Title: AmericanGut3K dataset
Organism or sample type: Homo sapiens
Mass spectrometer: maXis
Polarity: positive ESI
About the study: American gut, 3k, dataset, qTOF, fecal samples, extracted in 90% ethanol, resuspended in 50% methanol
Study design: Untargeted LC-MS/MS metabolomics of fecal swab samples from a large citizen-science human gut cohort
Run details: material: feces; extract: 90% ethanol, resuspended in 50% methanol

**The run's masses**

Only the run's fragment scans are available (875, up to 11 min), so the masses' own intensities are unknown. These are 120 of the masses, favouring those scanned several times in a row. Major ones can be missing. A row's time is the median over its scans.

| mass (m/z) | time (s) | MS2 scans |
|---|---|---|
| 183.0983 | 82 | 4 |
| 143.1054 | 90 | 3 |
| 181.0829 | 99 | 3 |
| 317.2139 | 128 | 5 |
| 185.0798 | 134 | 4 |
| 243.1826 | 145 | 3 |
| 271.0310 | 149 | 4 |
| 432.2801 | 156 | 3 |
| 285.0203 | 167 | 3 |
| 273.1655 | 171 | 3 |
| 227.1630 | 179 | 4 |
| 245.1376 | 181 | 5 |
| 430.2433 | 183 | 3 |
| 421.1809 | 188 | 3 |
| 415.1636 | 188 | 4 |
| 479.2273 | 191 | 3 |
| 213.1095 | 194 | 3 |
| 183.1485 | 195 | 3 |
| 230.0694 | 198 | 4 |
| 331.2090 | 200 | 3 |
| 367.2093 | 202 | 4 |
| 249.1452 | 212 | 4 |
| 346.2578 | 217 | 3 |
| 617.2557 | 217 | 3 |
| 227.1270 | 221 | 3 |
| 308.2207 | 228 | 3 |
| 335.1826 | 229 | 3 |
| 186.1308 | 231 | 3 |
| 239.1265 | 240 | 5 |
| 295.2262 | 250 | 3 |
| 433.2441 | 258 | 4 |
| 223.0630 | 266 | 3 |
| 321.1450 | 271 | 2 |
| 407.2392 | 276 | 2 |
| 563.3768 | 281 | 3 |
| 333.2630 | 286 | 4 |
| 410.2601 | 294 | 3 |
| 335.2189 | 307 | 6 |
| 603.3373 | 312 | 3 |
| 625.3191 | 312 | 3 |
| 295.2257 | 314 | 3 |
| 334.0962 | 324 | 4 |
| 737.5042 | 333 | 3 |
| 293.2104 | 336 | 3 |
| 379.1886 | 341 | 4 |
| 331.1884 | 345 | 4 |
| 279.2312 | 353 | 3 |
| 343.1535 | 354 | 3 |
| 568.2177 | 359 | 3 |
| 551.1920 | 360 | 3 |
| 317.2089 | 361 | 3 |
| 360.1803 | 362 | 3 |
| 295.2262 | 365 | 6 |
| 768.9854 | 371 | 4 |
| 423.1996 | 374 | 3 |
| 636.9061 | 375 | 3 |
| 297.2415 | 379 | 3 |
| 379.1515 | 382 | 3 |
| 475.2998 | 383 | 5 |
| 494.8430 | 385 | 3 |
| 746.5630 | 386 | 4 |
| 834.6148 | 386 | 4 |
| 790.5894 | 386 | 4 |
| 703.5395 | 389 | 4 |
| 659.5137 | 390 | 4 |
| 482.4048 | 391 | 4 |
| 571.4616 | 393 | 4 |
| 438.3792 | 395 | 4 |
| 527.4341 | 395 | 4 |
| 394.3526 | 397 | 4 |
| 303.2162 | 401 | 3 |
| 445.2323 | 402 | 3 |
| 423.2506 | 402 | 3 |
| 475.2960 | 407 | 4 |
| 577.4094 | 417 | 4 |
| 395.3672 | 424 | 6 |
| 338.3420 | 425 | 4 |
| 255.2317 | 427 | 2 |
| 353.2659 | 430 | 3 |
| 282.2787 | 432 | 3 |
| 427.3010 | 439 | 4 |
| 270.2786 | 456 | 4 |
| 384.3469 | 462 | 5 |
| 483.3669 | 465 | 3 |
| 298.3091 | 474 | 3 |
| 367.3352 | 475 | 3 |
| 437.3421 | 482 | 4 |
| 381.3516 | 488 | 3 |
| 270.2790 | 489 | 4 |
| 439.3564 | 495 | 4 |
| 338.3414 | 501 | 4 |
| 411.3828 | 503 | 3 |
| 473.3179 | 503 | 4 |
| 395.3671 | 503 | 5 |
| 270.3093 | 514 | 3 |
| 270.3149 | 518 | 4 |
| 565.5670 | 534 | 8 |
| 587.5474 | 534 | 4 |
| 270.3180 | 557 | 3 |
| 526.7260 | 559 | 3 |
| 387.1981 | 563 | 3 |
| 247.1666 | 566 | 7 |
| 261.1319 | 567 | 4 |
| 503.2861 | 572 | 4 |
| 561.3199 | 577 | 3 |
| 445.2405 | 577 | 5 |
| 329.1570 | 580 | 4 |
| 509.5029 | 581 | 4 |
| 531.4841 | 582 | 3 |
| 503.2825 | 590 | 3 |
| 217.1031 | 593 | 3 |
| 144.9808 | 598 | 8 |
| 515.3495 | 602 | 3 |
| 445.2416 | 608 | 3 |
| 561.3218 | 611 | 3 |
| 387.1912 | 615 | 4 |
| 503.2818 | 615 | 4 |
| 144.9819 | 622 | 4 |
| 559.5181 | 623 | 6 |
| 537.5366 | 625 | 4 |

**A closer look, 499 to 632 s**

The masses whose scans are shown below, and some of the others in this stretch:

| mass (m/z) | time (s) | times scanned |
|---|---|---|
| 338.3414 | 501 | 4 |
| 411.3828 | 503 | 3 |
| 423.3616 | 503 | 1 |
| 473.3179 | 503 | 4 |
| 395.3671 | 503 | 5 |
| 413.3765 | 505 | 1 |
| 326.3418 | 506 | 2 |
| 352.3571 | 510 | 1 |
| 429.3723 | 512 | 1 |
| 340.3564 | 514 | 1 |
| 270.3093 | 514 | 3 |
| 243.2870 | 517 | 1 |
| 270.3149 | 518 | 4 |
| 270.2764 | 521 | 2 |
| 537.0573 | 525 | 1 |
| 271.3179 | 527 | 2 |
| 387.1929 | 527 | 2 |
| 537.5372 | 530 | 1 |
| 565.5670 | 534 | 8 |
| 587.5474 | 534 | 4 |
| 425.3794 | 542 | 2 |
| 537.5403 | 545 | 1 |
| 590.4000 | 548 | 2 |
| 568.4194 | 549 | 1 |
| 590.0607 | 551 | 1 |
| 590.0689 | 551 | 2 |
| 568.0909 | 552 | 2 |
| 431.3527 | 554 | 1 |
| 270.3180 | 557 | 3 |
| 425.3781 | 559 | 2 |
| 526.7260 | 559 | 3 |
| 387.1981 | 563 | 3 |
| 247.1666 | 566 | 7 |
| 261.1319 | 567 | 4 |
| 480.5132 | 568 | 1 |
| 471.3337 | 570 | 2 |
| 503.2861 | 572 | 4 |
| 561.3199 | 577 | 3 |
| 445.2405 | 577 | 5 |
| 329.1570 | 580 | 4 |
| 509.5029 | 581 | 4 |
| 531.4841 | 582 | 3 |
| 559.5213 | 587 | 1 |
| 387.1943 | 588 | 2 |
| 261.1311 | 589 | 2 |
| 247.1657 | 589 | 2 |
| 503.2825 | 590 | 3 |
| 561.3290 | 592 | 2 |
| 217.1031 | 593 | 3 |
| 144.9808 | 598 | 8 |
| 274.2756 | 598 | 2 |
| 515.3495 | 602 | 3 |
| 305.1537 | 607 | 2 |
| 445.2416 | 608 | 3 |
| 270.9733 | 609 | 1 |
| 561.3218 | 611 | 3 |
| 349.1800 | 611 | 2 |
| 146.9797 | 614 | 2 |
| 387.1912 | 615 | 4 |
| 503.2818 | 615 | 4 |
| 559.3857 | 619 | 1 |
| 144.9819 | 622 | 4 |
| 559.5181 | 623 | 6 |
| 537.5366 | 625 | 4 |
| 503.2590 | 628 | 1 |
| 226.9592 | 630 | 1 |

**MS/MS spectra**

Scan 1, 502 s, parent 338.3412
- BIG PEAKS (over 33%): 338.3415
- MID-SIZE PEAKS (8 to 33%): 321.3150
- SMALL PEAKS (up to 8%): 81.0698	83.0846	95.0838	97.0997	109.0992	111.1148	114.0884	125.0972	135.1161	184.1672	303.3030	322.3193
A weak lead: FA 22:1 amide, C22H43NO, [M+H]+.
Fragment ions:
- 338.3415: C22H44NO+ precursor
- 321.3150: C22H41O+ (loss of NH3)
- 303.3030: C22H39+ (loss of H2O + NH3)
- 135.1161: C10H15+
- 83.0846: C6H11+
- 81.0698: C6H9+

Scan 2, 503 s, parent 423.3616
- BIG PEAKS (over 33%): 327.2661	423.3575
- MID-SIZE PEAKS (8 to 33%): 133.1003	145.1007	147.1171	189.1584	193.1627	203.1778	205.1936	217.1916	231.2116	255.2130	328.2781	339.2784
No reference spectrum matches. No confident formula. Low-mass fragments fit 147.1171 C11H15+, 145.1007 C11H13+, 133.1003 C10H13+.

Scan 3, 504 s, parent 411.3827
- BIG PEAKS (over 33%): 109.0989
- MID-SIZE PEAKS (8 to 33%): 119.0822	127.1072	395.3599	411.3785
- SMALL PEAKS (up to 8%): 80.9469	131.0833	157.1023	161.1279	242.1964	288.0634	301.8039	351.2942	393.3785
Ion formula C26H51O3+; adduct and structure open. A better scan would help confirm this. Much of the strong signal is not assigned to this ion.

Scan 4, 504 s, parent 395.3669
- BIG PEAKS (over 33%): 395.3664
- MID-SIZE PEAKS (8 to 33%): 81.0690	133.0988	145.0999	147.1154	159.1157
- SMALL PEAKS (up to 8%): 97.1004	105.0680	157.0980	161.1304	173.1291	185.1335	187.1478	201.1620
Best ion formula, uncertain: C29H47+. A better scan would help confirm this.

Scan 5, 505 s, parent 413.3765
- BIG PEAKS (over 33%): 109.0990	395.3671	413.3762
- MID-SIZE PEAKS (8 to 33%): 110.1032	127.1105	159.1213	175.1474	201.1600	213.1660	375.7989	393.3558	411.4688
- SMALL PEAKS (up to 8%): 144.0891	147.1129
Best ion formula, uncertain: C29H49O+. Much of the strong signal is not assigned to this ion.

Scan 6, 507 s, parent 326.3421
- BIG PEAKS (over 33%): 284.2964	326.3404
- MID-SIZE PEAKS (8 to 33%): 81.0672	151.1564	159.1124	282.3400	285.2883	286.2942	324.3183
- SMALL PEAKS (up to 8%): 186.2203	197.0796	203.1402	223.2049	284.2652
Best ion formula, uncertain: C21H44NO+.

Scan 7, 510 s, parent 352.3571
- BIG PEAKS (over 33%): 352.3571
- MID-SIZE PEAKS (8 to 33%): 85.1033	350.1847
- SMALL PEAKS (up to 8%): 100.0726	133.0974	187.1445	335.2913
Best ion formula, uncertain: C23H46NO+. A better scan would help confirm this.

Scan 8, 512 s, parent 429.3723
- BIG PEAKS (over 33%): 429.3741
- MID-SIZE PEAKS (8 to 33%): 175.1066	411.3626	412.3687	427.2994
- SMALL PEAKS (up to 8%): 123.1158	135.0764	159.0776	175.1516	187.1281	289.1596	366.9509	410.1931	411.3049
Ion formula C29H49O2+; adduct and structure open.

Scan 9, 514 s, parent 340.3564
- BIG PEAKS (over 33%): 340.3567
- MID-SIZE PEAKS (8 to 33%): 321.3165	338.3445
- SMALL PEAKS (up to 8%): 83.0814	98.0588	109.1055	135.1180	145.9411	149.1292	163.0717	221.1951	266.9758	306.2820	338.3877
Best ion formula, uncertain: C22H46NO+. A better scan would help confirm this.

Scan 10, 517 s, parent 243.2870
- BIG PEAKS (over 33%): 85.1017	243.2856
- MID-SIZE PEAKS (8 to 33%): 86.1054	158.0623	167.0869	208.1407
Best ion formula, uncertain: C16H36N+. The selected precursor is its M+1 isotope peak.

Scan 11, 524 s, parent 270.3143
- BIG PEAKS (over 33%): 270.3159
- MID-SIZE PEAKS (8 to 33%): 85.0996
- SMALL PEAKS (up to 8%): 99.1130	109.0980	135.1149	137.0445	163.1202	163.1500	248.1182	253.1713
Best ion formula, uncertain: C18H40N+.

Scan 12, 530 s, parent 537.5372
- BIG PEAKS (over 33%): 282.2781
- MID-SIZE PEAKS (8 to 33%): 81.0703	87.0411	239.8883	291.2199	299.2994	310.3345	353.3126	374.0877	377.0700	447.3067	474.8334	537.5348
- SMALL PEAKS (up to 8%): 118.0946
Best ion formula, uncertain: C34H69N2O2+.
Fragment ions:
- 537.5348: C34H69N2O2+ precursor
- 282.2781: C18H36NO+
- 81.0703: C6H9+
Chance of each structure for C34H68N2O2 [M+H]+:
- N-[2-(hexadecanoylamino)ethyl]hexadecanamide, CCCCCCCCCCCCCCCC(=O)NCCNC(=O)CCCCCCCCCCCCCCC: 38%
- 2-hexyl-N-[2-(2-hexyldecanoylamino)ethyl]decanamide, CCCCCCCCC(CCCCCC)C(=O)NCCNC(=O)C(CCCCCC)CCCCCCCC: 9%
- none of these: 53%

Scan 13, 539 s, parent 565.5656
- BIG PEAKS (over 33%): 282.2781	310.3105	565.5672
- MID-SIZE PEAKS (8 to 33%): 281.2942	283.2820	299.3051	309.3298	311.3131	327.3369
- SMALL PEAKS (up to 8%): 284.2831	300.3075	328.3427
Likely N-[2-(hexadecanoylamino)ethyl]octadecanamide, CCCCCCCCCCCCCCCCCC(=O)NCCNC(=O)CCCCCCCCCCCCCCC or a close isomer (C36H72N2O2, [M+H]+). Likely class: Fatty Acyls.
Fragment ions:
- 565.5672: C36H73N2O2+ precursor
- 327.3369: C20H43N2O+
- 310.3105: C20H40NO+
- 299.3051: C18H39N2O+
- 282.2781: C18H36NO+
- 281.2942: C18H37N2+

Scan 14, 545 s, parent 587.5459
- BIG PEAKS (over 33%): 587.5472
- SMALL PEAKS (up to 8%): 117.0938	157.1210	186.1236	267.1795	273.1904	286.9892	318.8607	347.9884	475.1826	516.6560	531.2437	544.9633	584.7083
Elutes with scan 13, and together they fit one molecule, C36H72N2O2, as [M+H]+ there and [M+Na]+ here. That would make the ion C36H72N2NaO2+.

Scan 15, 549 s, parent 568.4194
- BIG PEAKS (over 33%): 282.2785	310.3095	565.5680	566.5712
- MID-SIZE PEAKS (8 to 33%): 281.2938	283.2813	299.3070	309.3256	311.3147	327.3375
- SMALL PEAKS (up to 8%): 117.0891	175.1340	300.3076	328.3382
Best ion formula, uncertain: C32H58NO7+. A better scan would help confirm this. Much of the strong signal is not assigned to this ion.

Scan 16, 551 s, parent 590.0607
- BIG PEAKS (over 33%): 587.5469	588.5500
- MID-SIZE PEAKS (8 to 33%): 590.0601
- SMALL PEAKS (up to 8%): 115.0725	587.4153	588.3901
Reads as inorganic or metal-containing ion. A better scan would help confirm this.

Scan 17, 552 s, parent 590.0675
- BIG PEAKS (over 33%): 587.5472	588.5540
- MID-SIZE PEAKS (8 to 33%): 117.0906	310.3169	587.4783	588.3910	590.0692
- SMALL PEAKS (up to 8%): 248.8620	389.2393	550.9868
Reads as inorganic or metal-containing ion.

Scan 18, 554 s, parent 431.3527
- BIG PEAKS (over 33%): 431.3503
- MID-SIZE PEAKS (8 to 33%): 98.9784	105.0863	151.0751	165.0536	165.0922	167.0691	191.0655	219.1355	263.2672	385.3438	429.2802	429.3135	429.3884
Ion formula C28H47O3+; adduct and structure open. A better scan would help confirm this.

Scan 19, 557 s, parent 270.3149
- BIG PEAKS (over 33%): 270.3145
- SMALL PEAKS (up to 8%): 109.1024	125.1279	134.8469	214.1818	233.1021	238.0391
Best ion formula, uncertain: C18H40N+.

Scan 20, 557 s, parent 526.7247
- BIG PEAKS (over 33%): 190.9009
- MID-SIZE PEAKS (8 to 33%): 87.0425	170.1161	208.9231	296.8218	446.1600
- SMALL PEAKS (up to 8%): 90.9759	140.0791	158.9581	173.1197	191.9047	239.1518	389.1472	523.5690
Reads as inorganic or metal-containing ion. A better scan would help confirm this.

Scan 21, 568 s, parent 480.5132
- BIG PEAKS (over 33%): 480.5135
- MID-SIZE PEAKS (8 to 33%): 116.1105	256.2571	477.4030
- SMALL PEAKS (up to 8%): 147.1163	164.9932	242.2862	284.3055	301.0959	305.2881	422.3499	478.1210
Best ion formula, uncertain: C32H66NO+.

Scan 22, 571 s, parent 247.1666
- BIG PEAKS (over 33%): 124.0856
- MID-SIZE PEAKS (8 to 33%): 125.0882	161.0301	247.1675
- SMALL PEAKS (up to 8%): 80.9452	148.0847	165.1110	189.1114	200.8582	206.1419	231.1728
Ion formula C12H19N6+; adduct and structure open. A better scan would help confirm this.

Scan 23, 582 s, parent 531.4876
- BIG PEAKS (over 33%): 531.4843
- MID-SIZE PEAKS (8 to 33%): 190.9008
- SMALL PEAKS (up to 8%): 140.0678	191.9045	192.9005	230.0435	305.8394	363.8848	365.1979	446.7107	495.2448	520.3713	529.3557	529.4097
Best ion formula, uncertain: C32H64N2NaO2+. This ion alone may not settle the call.

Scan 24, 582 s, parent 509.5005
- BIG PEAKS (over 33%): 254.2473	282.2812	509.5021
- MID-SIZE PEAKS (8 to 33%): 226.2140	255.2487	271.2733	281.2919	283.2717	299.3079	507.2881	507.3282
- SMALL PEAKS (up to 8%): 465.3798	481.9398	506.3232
Best ion formula, uncertain: C32H65N2O2+. A better scan would help confirm this.

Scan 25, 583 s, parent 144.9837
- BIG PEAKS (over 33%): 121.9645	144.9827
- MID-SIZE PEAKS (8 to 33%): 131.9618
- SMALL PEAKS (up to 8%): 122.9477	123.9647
Best ion formula, uncertain: C5H2N2NaS+. A better scan would help confirm this. Much of the strong signal is not assigned to this ion.

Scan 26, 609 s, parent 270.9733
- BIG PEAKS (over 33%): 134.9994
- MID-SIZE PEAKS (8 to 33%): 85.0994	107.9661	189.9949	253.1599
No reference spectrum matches. Tentative formulas, best first: C12H9Cl2OS+ 0.12.

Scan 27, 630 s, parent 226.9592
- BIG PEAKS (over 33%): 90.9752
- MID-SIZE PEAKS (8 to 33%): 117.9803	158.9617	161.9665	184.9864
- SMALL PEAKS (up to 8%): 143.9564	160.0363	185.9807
Reads as inorganic or metal-containing ion.

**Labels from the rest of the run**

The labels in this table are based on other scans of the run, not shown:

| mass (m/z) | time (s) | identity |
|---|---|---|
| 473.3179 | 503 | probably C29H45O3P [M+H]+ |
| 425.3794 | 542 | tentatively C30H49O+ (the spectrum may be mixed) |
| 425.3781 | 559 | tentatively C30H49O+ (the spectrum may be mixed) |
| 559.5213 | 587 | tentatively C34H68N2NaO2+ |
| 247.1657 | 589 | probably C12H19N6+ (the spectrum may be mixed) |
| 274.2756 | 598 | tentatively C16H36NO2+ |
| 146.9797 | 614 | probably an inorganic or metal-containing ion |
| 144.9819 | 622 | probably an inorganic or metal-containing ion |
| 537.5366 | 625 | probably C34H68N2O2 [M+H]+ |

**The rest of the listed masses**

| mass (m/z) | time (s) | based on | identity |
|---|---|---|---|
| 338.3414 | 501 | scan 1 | tentatively FA 22:1 amide, C22H43NO [M+H]+, usually a lab contaminant |
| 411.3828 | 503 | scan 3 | probably C26H51O3+ (the spectrum may be mixed) |
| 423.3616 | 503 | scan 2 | not assigned |
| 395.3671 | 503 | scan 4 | tentatively C29H47+ |
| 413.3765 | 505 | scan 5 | tentatively C29H49O+ (the spectrum may be mixed) |
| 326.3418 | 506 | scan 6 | tentatively C21H44NO+ |
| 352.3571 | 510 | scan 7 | tentatively C23H46NO+ |
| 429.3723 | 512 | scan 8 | probably C29H49O2+ |
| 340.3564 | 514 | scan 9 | tentatively C22H46NO+ |
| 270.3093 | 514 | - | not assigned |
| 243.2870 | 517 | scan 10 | perhaps an isotope peak of C16H36N+ |
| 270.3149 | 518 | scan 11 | tentatively C18H40N+ |
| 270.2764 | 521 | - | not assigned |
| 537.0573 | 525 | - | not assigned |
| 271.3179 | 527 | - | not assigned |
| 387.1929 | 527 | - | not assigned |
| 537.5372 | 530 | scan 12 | tentatively C34H69N2O2+ |
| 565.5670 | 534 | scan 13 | likely N-[2-(hexadecanoylamino)ethyl]octadecanamide or an isomer, C36H72N2O2 [M+H]+, usually a lab contaminant |
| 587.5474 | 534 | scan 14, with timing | probably [M+Na]+ of the molecule that gives 565.5670 (likely N-[2-(hexadecanoylamino)ethyl]octadecanamide or an isomer), usually a lab contaminant |
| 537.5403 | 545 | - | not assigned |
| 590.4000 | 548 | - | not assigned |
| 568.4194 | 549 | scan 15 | tentatively C32H58NO7+ (the spectrum may be mixed) |
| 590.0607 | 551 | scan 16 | probably an inorganic or metal-containing ion |
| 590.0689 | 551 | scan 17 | probably an inorganic or metal-containing ion |
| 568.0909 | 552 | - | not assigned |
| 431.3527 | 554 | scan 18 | probably C28H47O3+ |
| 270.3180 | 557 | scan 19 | tentatively C18H40N+ |
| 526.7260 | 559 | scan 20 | probably an inorganic or metal-containing ion |
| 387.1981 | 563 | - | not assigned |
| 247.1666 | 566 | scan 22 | probably C12H19N6+ |
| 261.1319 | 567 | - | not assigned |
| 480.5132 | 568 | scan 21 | tentatively C32H66NO+ |
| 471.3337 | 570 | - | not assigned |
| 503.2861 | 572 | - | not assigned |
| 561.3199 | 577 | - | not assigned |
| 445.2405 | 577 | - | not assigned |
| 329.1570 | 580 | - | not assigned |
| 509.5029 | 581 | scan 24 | tentatively C32H65N2O2+ |
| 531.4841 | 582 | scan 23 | tentatively C32H64N2NaO2+ |
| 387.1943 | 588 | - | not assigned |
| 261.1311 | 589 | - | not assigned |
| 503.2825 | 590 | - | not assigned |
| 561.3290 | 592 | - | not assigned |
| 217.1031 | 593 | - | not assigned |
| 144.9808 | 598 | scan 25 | tentatively C5H2N2NaS+ (the spectrum may be mixed) |
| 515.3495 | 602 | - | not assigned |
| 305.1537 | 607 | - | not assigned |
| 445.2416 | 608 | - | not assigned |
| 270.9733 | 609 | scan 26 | not assigned |
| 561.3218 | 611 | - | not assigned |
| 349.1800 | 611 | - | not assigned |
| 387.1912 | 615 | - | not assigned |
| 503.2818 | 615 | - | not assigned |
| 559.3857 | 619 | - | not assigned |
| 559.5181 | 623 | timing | probably [M+Na]+ of the molecule that gives 537.5366 (C34H68N2O2) |
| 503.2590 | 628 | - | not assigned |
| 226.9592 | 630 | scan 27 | probably an inorganic or metal-containing ion |

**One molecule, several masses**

- At 534 s, 2 masses probably come from one molecule, likely N-[2-(hexadecanoylamino)ethyl]octadecanamide or an isomer (C36H72N2O2), usually a lab contaminant: 565.5670 [M+H]+ and 587.5474 [M+Na]+.
- At 625 s, 2 masses probably come from one molecule, C34H68N2O2: 537.5366 [M+H]+ and 559.5181 [M+Na]+.